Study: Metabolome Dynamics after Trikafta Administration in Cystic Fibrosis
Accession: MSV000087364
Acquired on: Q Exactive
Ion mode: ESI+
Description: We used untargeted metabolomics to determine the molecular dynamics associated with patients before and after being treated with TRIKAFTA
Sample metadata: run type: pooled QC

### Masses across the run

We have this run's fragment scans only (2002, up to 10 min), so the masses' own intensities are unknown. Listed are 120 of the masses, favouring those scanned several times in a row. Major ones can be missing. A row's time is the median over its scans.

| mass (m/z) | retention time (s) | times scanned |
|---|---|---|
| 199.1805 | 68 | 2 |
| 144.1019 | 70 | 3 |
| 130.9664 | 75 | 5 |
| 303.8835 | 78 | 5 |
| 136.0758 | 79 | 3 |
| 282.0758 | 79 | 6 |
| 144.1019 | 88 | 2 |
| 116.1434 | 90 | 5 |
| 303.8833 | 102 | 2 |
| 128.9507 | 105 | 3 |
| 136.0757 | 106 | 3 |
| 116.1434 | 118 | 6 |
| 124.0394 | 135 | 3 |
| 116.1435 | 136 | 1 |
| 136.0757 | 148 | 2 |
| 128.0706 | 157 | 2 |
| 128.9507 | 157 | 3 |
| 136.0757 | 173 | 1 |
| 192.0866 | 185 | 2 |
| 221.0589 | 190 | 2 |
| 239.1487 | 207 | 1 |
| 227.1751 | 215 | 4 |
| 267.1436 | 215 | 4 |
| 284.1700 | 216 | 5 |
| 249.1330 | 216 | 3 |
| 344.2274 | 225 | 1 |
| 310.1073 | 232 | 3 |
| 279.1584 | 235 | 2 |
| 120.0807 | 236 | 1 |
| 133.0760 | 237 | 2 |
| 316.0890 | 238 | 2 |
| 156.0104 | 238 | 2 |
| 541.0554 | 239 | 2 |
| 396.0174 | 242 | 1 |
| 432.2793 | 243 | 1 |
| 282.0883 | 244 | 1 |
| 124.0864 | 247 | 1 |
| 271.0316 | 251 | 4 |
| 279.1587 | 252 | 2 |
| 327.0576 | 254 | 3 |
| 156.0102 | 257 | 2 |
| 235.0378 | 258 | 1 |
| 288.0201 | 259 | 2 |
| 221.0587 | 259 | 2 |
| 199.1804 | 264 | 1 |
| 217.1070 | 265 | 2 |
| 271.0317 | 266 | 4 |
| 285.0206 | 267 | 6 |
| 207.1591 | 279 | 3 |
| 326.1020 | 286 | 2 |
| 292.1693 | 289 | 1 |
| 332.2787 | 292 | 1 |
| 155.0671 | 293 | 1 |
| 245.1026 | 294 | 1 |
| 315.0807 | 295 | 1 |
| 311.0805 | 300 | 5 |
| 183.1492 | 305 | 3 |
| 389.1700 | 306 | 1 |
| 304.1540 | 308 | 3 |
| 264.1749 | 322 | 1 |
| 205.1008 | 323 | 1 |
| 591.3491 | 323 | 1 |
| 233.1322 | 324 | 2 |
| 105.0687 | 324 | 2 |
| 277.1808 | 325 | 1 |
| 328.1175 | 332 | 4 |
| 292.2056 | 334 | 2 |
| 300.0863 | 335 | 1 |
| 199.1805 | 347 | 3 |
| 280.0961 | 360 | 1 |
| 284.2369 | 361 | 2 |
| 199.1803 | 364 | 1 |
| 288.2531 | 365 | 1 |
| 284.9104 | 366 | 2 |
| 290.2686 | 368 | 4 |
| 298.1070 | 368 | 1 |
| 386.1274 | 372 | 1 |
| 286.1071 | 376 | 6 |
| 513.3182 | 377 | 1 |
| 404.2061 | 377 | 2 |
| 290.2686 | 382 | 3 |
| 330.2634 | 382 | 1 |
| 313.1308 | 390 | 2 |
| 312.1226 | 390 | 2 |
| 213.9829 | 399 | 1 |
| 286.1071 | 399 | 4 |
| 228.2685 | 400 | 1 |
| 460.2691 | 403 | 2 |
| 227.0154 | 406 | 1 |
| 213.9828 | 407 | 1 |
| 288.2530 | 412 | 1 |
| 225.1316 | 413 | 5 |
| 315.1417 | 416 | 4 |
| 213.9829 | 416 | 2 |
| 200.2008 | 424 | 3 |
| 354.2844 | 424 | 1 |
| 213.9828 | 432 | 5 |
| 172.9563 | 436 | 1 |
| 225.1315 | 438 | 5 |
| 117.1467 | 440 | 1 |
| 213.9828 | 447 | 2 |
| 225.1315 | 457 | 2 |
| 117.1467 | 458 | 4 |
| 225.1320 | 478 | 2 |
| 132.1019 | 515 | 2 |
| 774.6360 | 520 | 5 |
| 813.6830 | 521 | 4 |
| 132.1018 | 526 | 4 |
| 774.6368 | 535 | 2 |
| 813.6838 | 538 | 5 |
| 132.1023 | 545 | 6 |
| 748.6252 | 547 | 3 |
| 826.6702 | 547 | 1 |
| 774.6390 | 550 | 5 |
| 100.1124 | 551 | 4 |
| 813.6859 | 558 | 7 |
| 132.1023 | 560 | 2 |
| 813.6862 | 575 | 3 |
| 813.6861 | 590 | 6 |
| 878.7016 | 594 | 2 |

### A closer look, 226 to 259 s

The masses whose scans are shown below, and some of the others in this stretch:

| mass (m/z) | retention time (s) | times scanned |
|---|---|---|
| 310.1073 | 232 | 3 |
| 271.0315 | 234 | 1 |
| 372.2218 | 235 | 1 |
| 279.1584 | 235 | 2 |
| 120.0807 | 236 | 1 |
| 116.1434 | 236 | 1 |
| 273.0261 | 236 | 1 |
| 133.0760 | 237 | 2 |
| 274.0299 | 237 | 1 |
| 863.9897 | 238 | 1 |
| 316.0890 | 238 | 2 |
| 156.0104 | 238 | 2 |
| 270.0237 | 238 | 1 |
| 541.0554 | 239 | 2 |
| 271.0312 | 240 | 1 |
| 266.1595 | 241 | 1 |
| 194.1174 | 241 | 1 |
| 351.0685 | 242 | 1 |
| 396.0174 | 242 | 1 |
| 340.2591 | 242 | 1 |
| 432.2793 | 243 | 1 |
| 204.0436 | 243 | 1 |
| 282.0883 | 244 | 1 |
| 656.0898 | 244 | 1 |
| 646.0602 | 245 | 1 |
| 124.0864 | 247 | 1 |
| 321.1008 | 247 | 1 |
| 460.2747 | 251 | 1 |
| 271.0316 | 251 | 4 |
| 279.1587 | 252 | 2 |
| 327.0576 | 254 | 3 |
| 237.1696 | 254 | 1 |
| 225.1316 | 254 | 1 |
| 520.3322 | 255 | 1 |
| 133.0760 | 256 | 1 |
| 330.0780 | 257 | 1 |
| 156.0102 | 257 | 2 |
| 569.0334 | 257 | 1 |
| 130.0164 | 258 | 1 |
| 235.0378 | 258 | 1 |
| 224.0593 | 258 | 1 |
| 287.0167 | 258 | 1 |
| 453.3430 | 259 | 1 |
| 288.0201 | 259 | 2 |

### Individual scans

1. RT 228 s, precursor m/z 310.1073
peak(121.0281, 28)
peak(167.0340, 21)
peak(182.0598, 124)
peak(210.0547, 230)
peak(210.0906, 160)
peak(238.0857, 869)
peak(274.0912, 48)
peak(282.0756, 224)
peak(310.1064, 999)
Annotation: Best ion formula, uncertain: C18H16NO4+.
Peak formulas, by exact mass:
  182.0598: C12H8NO+
  210.0547: C13H8NO2+
  210.0906: C14H12NO+
  238.0857: C15H12NO2+ (C3H4O2 lost)
  282.0756: C16H12NO4+ (C2H4 lost)
  310.1064: C18H16NO4+ (precursor)

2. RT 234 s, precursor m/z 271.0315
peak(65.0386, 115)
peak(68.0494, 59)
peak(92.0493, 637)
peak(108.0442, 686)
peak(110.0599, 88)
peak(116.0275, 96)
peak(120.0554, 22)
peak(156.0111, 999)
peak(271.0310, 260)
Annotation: sulfamethizole, C9H10N4O2S2, [M+H]+, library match (level 2). SMILES Cc1nnc(NS(=O)(=O)c2ccc(N)cc2)s1. Belongs to Benzene and substituted derivatives.
Peak formulas, by exact mass:
  65.0386: C5H5+
  68.0494: C4H6N+
  92.0493: C6H6N+ from *c1ccc(N)cc1
  108.0442: C6H6NO+
  110.0599: C6H8NO+
  116.0275: C3H6N3S+
  120.0554: C6H6N3+
  156.0111: C6H6NO2S+ from *S(=O)(=O)c1ccc(N)cc1
  271.0310: C9H11N4O2S2+ (precursor)

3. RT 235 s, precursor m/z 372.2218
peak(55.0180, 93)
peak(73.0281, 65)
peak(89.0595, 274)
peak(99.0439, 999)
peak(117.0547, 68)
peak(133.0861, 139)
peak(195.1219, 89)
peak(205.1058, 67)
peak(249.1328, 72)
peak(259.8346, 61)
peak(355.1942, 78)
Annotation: Ion C15H34NO9+, likely [M+NH4]+ of C15H30O9; structure open. Class: Carboxylic acids and derivatives.
Structure candidates for C15H30O9 [M+NH4]+, most likely first:
  O=C(O)CCOCCOCCOCCOCCOCCOCCO: 21%
  O=C(CCOCCOCCO)OCCOCCOCCOCCO (in silico): 5%
  O=C(CCOCCOCCOCCO)OCCOCCOCCO (in silico): 3%
  O=C(CCOCCOCCOCCOCCO)OCCOCCO (in silico): 3%
  something else: 68%
Peak formulas, by exact mass:
  55.0180: C3H3O+
  73.0281: C3H5O2+
  89.0595: C4H9O2+
  99.0439: C5H7O2+
  117.0547: C5H9O3+
  133.0861: C6H13O3+
  195.1219: C8H19O5+
  355.1942: C15H31O9+ (NH3 lost)

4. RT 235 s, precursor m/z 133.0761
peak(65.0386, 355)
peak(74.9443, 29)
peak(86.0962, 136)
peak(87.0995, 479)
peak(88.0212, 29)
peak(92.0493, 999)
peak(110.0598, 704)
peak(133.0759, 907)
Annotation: Ion formula C8H9N2+; adduct and structure open.
Peak formulas, by exact mass:
  65.0386: C5H5+ (C3H4N2 lost)
  92.0493: C6H6N+ (C2H3N lost)
  133.0759: C8H9N2+ (precursor)

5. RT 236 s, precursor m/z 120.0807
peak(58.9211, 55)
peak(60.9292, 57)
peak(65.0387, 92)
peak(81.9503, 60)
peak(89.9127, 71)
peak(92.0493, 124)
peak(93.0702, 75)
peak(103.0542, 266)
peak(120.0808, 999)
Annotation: Ion formula C8H10N+; adduct and structure open.
Peak formulas, by exact mass:
  65.0387: C5H5+ (C3H5N lost)
  92.0493: C6H6N+ (C2H4 lost)
  93.0702: C7H9+ (HCN lost)
  103.0542: C8H7+ (NH3 lost)
  120.0808: C8H10N+ (precursor)

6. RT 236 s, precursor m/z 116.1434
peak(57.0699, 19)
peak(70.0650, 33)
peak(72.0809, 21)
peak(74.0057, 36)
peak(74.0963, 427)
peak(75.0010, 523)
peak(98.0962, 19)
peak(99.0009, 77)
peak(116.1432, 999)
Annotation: Ion C7H18N+, likely [M+H]+ of C7H17N; structure open.

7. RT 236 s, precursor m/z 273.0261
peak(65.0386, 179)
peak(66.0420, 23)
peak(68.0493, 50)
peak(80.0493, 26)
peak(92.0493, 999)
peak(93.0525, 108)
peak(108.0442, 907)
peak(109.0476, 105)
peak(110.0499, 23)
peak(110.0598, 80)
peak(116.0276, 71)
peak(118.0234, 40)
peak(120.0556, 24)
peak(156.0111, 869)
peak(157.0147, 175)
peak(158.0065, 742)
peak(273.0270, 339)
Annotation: Low-mass fragments fit 110.0598 C6H8NO+, 108.0442 C6H6NO+, 92.0493 C6H6N+, 68.0493 C4H6N+, 65.0386 C5H5+.

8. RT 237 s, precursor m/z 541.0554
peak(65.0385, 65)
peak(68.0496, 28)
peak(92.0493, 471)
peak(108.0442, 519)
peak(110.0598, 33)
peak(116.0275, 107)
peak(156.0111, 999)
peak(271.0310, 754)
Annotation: Appears at about the same time as scan 2, and the two masses fit one molecule, C9H10N4O2S2, as [M+H]+ there and [2M+H]+ here. Without that clue: The ion at 271.0310 would be the monomer if this is a proton-bound dimer. Low-mass fragments fit 108.0442 C6H6NO+, 92.0493 C6H6N+, 65.0385 C5H5+.

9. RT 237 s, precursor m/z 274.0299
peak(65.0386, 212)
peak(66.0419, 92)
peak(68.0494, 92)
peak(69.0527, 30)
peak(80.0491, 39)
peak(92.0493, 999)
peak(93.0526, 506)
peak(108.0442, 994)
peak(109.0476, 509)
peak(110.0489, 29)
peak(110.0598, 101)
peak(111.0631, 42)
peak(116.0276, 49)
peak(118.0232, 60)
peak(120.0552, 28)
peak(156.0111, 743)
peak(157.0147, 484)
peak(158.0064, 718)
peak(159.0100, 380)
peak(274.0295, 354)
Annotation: Level 4: C9H12N3O3S2+.
Peak formulas, by exact mass:
  65.0386: C5H5+
  68.0494: C4H6N+
  92.0493: C6H6N+
  108.0442: C6H6NO+
  110.0598: C6H8NO+
  116.0276: C3H6N3S+
  156.0111: C6H6NO2S+
  157.0147: C7H9S2+
  159.0100: C6H7O3S+
  274.0295: C9H12N3O3S2+ (precursor)

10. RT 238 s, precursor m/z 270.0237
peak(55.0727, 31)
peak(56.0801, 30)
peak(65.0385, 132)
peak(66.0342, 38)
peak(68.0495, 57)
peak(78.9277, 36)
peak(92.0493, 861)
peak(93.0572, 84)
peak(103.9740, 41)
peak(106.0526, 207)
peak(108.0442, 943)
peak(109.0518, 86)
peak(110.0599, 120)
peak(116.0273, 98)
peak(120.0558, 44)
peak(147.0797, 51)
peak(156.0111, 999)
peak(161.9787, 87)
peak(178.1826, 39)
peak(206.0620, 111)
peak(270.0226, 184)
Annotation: Low-mass fragments fit 108.0442 C6H6NO+, 68.0495 C4H6N+, 65.0385 C5H5+.

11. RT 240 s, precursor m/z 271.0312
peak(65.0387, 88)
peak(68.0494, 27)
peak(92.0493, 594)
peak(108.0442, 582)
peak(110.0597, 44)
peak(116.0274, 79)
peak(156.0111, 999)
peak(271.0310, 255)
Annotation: [M+H]+ of sulfamethizole (C9H10N4O2S2); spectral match. Cc1nnc(NS(=O)(=O)c2ccc(N)cc2)s1. Compound class: Benzenoids / Benzene and substituted derivatives.
Peak formulas, by exact mass:
  65.0387: C5H5+
  68.0494: C4H6N+
  92.0493: C6H6N+ from *c1ccc(N)cc1
  108.0442: C6H6NO+
  110.0597: C6H8NO+
  116.0274: C3H6N3S+
  156.0111: C6H6NO2S+ from *S(=O)(=O)c1ccc(N)cc1
  271.0310: C9H11N4O2S2+ (precursor)

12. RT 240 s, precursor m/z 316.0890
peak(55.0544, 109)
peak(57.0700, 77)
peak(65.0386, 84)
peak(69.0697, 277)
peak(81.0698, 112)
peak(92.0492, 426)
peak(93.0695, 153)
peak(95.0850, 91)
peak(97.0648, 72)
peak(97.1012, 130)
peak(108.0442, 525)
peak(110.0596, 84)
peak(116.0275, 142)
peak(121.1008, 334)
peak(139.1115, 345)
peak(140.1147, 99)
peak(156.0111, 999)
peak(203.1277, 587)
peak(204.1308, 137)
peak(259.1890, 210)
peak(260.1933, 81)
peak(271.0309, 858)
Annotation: Losses from the precursor: C2H7N to 271.0309. Low-mass fragments fit 110.0596 C6H8NO+, 108.0442 C6H6NO+, 97.1012 C7H13+, 97.0648 C6H9O+, 95.0850 C7H11+, 93.0695 C7H9+, 92.0492 C6H6N+, 81.0698 C6H9+, 69.0697 C5H9+, 65.0386 C5H5+, 57.0700 C4H9+, 55.0544 C4H7+.

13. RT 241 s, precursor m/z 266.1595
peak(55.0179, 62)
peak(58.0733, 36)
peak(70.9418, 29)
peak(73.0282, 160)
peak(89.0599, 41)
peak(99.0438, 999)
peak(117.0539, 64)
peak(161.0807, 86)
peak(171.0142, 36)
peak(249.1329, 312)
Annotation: Ion formula C11H24NO6+; adduct and structure open.
Peak formulas, by exact mass:
  55.0179: C3H3O+
  73.0282: C3H5O2+
  89.0599: C4H9O2+
  99.0438: C5H7O2+
  117.0539: C5H9O3+
  161.0807: C7H13O4+
  249.1329: C11H21O6+ (NH3 lost)

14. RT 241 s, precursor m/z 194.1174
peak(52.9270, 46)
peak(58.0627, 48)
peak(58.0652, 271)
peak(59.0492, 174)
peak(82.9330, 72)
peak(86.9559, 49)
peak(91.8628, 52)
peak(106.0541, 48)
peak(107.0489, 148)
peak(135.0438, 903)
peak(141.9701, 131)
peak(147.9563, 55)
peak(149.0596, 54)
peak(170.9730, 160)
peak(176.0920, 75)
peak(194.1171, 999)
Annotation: Ion C11H16NO2+, likely [M+H]+ of C11H15NO2; structure open.
Structure candidates for C11H15NO2 [M+H]+, most likely first:
  Butyl 4-aminobenzoate, CCCCOC(=O)c1ccc(N)cc1: 7%
  pentyl pyridine-4-carboxylate, CCCCCOC(=O)c1ccncc1: 5%
  something else: 88%
Peak formulas, by exact mass:
  58.0652: C3H8N+
  59.0492: C3H7O+
  107.0489: C7H7O+ (C4H9NO lost)
  135.0438: C8H7O2+ (C3H9N lost)
  149.0596: C9H9O2+ (C2H7N lost)
  194.1171: C11H16NO2+ (precursor)

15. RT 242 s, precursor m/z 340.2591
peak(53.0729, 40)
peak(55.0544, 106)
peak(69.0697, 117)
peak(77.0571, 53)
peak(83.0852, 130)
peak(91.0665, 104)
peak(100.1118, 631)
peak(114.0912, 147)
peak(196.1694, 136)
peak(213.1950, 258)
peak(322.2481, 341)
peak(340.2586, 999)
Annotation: Ion C18H34N3O3+, likely [M+H]+ of C18H33N3O3; structure open.
Structure candidates for C18H33N3O3 [M+H]+, most likely first:
  O=C1CCCCCNC(=O)CCCCC(=O)NCCCCCCN1 (in silico): 19%
  O=C1CCCCCNC(=O)CCCCCNC(=O)CCCCCN1: 7%
  something else: 74%
Peak formulas, by exact mass:
  55.0544: C4H7+
  69.0697: C5H9+
  83.0852: C6H11+
  100.1118: C6H14N+
  114.0912: C6H12NO+
  196.1694: C12H22NO+
  213.1950: C12H25N2O+
  322.2481: C18H32N3O2+ (H2O lost)
  340.2586: C18H34N3O3+ (precursor)

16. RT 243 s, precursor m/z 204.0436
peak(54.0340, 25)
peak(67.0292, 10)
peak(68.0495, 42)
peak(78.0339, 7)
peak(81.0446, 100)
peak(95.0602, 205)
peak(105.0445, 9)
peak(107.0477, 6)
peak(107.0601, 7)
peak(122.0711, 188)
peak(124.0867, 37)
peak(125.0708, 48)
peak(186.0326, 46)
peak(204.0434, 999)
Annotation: Ion C6H10N3O3S+, likely [M+H]+ of C6H9N3O3S; structure open.
Peak formulas, by exact mass:
  54.0340: C3H4N+
  67.0292: C3H3N2+
  68.0495: C4H6N+
  81.0446: C4H5N2+
  95.0602: C5H7N2+
  105.0445: C6H5N2+
  122.0711: C6H8N3+ (H2O3S lost)
  124.0867: C6H10N3+ (SO3 lost)
  125.0708: C6H9N2O+ (HNO2S lost)
  186.0326: C6H8N3O2S+ (H2O lost)
  204.0434: C6H10N3O3S+ (precursor)

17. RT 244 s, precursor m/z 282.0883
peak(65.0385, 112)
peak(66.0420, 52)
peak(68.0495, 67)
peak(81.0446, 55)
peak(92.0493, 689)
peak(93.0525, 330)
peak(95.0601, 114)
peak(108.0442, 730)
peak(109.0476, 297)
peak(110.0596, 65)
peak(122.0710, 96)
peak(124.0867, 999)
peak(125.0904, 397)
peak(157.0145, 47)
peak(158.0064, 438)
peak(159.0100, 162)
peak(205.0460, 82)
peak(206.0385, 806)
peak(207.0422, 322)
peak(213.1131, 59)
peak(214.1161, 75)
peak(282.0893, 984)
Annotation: Low-mass fragments fit 124.0867 C6H10N3+, 110.0596 C6H8NO+, 108.0442 C6H6NO+, 95.0601 C5H7N2+, 92.0493 C6H6N+, 81.0446 C4H5N2+, 68.0495 C4H6N+, 65.0385 C5H5+.

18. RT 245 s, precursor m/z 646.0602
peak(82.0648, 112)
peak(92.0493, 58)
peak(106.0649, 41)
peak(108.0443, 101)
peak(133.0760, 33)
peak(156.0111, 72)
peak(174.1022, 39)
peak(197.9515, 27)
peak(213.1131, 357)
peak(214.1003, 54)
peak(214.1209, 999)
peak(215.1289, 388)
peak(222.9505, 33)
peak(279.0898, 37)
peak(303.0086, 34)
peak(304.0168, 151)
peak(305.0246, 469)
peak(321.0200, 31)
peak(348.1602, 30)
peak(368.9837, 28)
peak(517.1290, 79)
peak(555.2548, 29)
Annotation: Low-mass fragments fit 108.0443 C6H6NO+, 92.0493 C6H6N+, 82.0648 C5H8N+.

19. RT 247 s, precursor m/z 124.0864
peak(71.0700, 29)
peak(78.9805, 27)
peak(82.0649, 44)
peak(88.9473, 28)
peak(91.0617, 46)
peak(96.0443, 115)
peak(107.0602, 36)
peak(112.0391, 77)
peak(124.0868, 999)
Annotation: Ion formula C6H10N3+; adduct and structure open. This scan alone may not settle the call.

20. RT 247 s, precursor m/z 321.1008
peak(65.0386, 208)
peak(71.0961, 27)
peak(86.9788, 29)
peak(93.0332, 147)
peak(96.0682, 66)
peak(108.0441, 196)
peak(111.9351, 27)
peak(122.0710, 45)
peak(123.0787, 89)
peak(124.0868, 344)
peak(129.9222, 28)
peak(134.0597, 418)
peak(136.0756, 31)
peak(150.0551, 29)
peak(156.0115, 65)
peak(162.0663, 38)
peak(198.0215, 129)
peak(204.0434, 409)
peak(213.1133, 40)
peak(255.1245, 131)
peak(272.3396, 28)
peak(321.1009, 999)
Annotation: Level 3: C14H16N4O3S | [M+H]+ | N4-Acetylsulfamethazine or isomer | CC(=O)Nc1ccc(S(=O)(=O)Nc2nc(C)cc(C)n2)cc1. Belongs to Benzenoids > Benzene and substituted derivatives.
Peak formulas, by exact mass:
  65.0386: C5H5+
  93.0332: C6H5O+
  108.0441: C6H6NO+
  122.0710: C6H8N3+
  123.0787: C6H9N3+•
  124.0868: C6H10N3+
  134.0597: C8H8NO+
  136.0756: C8H10NO+
  150.0551: C8H8NO2+
  156.0115: C6H6NO2S+
  162.0663: C8H8N3O+
  198.0215: C8H8NO3S+
  204.0434: C6H10N3O3S+
  213.1133: C12H13N4+
  255.1245: C14H15N4O+ (H2O2S lost)
  321.1009: C14H17N4O3S+ (precursor)

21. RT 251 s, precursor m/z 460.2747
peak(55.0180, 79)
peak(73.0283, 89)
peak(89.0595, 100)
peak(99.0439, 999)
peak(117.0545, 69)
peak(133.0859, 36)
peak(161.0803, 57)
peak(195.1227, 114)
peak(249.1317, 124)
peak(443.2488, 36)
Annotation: Ion C19H42NO11+, likely [M+NH4]+ of C19H38O11; structure open.
Structure candidates for C19H38O11 [M+NH4]+, most likely first:
  O=C(O)CCOCCOCCOCCOCCOCCOCCOCCOCCO: 20%
  O=C(CCOCCOCCOCCOCCO)OCCOCCOCCOCCO (in silico): 15%
  something else: 65%
Peak formulas, by exact mass:
  55.0180: C3H3O+
  73.0283: C3H5O2+
  89.0595: C4H9O2+
  99.0439: C5H7O2+
  117.0545: C5H9O3+
  161.0803: C7H13O4+
  195.1227: C8H19O5+

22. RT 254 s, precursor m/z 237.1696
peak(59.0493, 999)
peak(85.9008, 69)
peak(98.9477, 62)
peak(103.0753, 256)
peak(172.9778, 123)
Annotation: Ion C11H25O5+, likely [M+H]+ of C11H24O5; structure open. Class: Organooxygen compounds.
Peak formulas, by exact mass:
  59.0493: C3H7O+
  103.0753: C5H11O2+

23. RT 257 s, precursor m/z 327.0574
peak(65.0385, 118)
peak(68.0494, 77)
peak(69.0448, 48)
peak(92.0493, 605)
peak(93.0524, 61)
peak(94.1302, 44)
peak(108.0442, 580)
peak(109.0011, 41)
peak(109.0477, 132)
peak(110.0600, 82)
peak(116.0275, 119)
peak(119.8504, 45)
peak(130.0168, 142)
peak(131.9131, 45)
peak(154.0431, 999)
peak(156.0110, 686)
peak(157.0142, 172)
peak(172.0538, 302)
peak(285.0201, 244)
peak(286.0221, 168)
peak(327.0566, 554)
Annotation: Ion C12H15N4O3S2+, likely [M+H]+ of C12H14N4O3S2; structure open. Class: Benzene and substituted derivatives.
Peak formulas, by exact mass:
  65.0385: C5H5+
  68.0494: C4H6N+
  69.0448: C3H5N2+
  92.0493: C6H6N+
  108.0442: C6H6NO+
  110.0600: C6H8NO+
  116.0275: C3H6N3S+
  154.0431: C6H8N3S+
  156.0110: C6H6NO2S+
  172.0538: C6H10N3OS+
  327.0566: C12H15N4O3S2+ (precursor)

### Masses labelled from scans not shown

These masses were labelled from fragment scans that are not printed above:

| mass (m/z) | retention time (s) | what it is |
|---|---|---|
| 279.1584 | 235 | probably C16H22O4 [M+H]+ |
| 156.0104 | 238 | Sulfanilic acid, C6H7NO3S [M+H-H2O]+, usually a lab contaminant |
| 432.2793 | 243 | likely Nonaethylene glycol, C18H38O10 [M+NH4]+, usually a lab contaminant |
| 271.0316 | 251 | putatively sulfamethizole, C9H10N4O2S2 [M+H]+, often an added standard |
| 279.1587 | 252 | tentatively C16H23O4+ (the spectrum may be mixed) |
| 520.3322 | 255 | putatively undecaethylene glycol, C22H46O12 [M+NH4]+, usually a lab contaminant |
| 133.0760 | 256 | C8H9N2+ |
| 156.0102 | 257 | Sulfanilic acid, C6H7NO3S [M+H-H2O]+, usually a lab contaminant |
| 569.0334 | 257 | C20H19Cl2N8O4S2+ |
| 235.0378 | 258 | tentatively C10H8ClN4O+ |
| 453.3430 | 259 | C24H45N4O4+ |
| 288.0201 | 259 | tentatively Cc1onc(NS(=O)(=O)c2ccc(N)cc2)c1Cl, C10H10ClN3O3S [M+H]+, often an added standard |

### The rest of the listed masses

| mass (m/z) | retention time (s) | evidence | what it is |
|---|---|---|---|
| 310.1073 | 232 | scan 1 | tentatively C18H16NO4+ |
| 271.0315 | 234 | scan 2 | putatively sulfamethizole, C9H10N4O2S2 [M+H]+, often an added standard |
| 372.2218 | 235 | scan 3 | probably C15H30O9 [M+NH4]+ |
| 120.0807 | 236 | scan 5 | C8H10N+ |
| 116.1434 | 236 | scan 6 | probably C7H17N [M+H]+ |
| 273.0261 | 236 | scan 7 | unknown |
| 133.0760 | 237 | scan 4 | C8H9N2+ |
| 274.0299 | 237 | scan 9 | C9H12N3O3S2+ |
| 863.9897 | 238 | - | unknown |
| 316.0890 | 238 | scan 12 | unknown |
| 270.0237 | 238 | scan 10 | unknown |
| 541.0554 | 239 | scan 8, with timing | probably [2M+H]+ of the molecule that gives 271.0312 (putatively sulfamethizole), often an added standard |
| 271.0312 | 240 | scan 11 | putatively sulfamethizole, C9H10N4O2S2 [M+H]+, often an added standard |
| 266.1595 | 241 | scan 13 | C11H24NO6+ |
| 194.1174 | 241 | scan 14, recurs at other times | probably C11H15NO2 [M+H]+ (perhaps background, or a peak's tail) |
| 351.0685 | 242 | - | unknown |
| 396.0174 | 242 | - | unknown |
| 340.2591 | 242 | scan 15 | probably C18H33N3O3 [M+H]+ |
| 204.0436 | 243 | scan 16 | probably C6H9N3O3S [M+H]+ |
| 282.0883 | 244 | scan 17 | unknown |
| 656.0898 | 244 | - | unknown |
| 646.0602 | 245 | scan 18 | unknown |
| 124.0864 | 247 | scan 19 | probably C6H10N3+ |
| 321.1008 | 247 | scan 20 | tentatively N4-Acetylsulfamethazine or an isomer, C14H16N4O3S [M+H]+ |
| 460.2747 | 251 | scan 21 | probably C19H38O11 [M+NH4]+ |
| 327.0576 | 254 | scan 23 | probably C12H14N4O3S2 [M+H]+ |
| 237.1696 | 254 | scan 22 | probably C11H24O5 [M+H]+ |
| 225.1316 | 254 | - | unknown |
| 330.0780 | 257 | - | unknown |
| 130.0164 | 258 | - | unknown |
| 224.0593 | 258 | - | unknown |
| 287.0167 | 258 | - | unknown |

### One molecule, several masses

- At 240 s, 2 masses probably come from one molecule, putatively sulfamethizole (C9H10N4O2S2), often an added standard: 271.0312 [M+H]+ and 541.0554 [2M+H]+.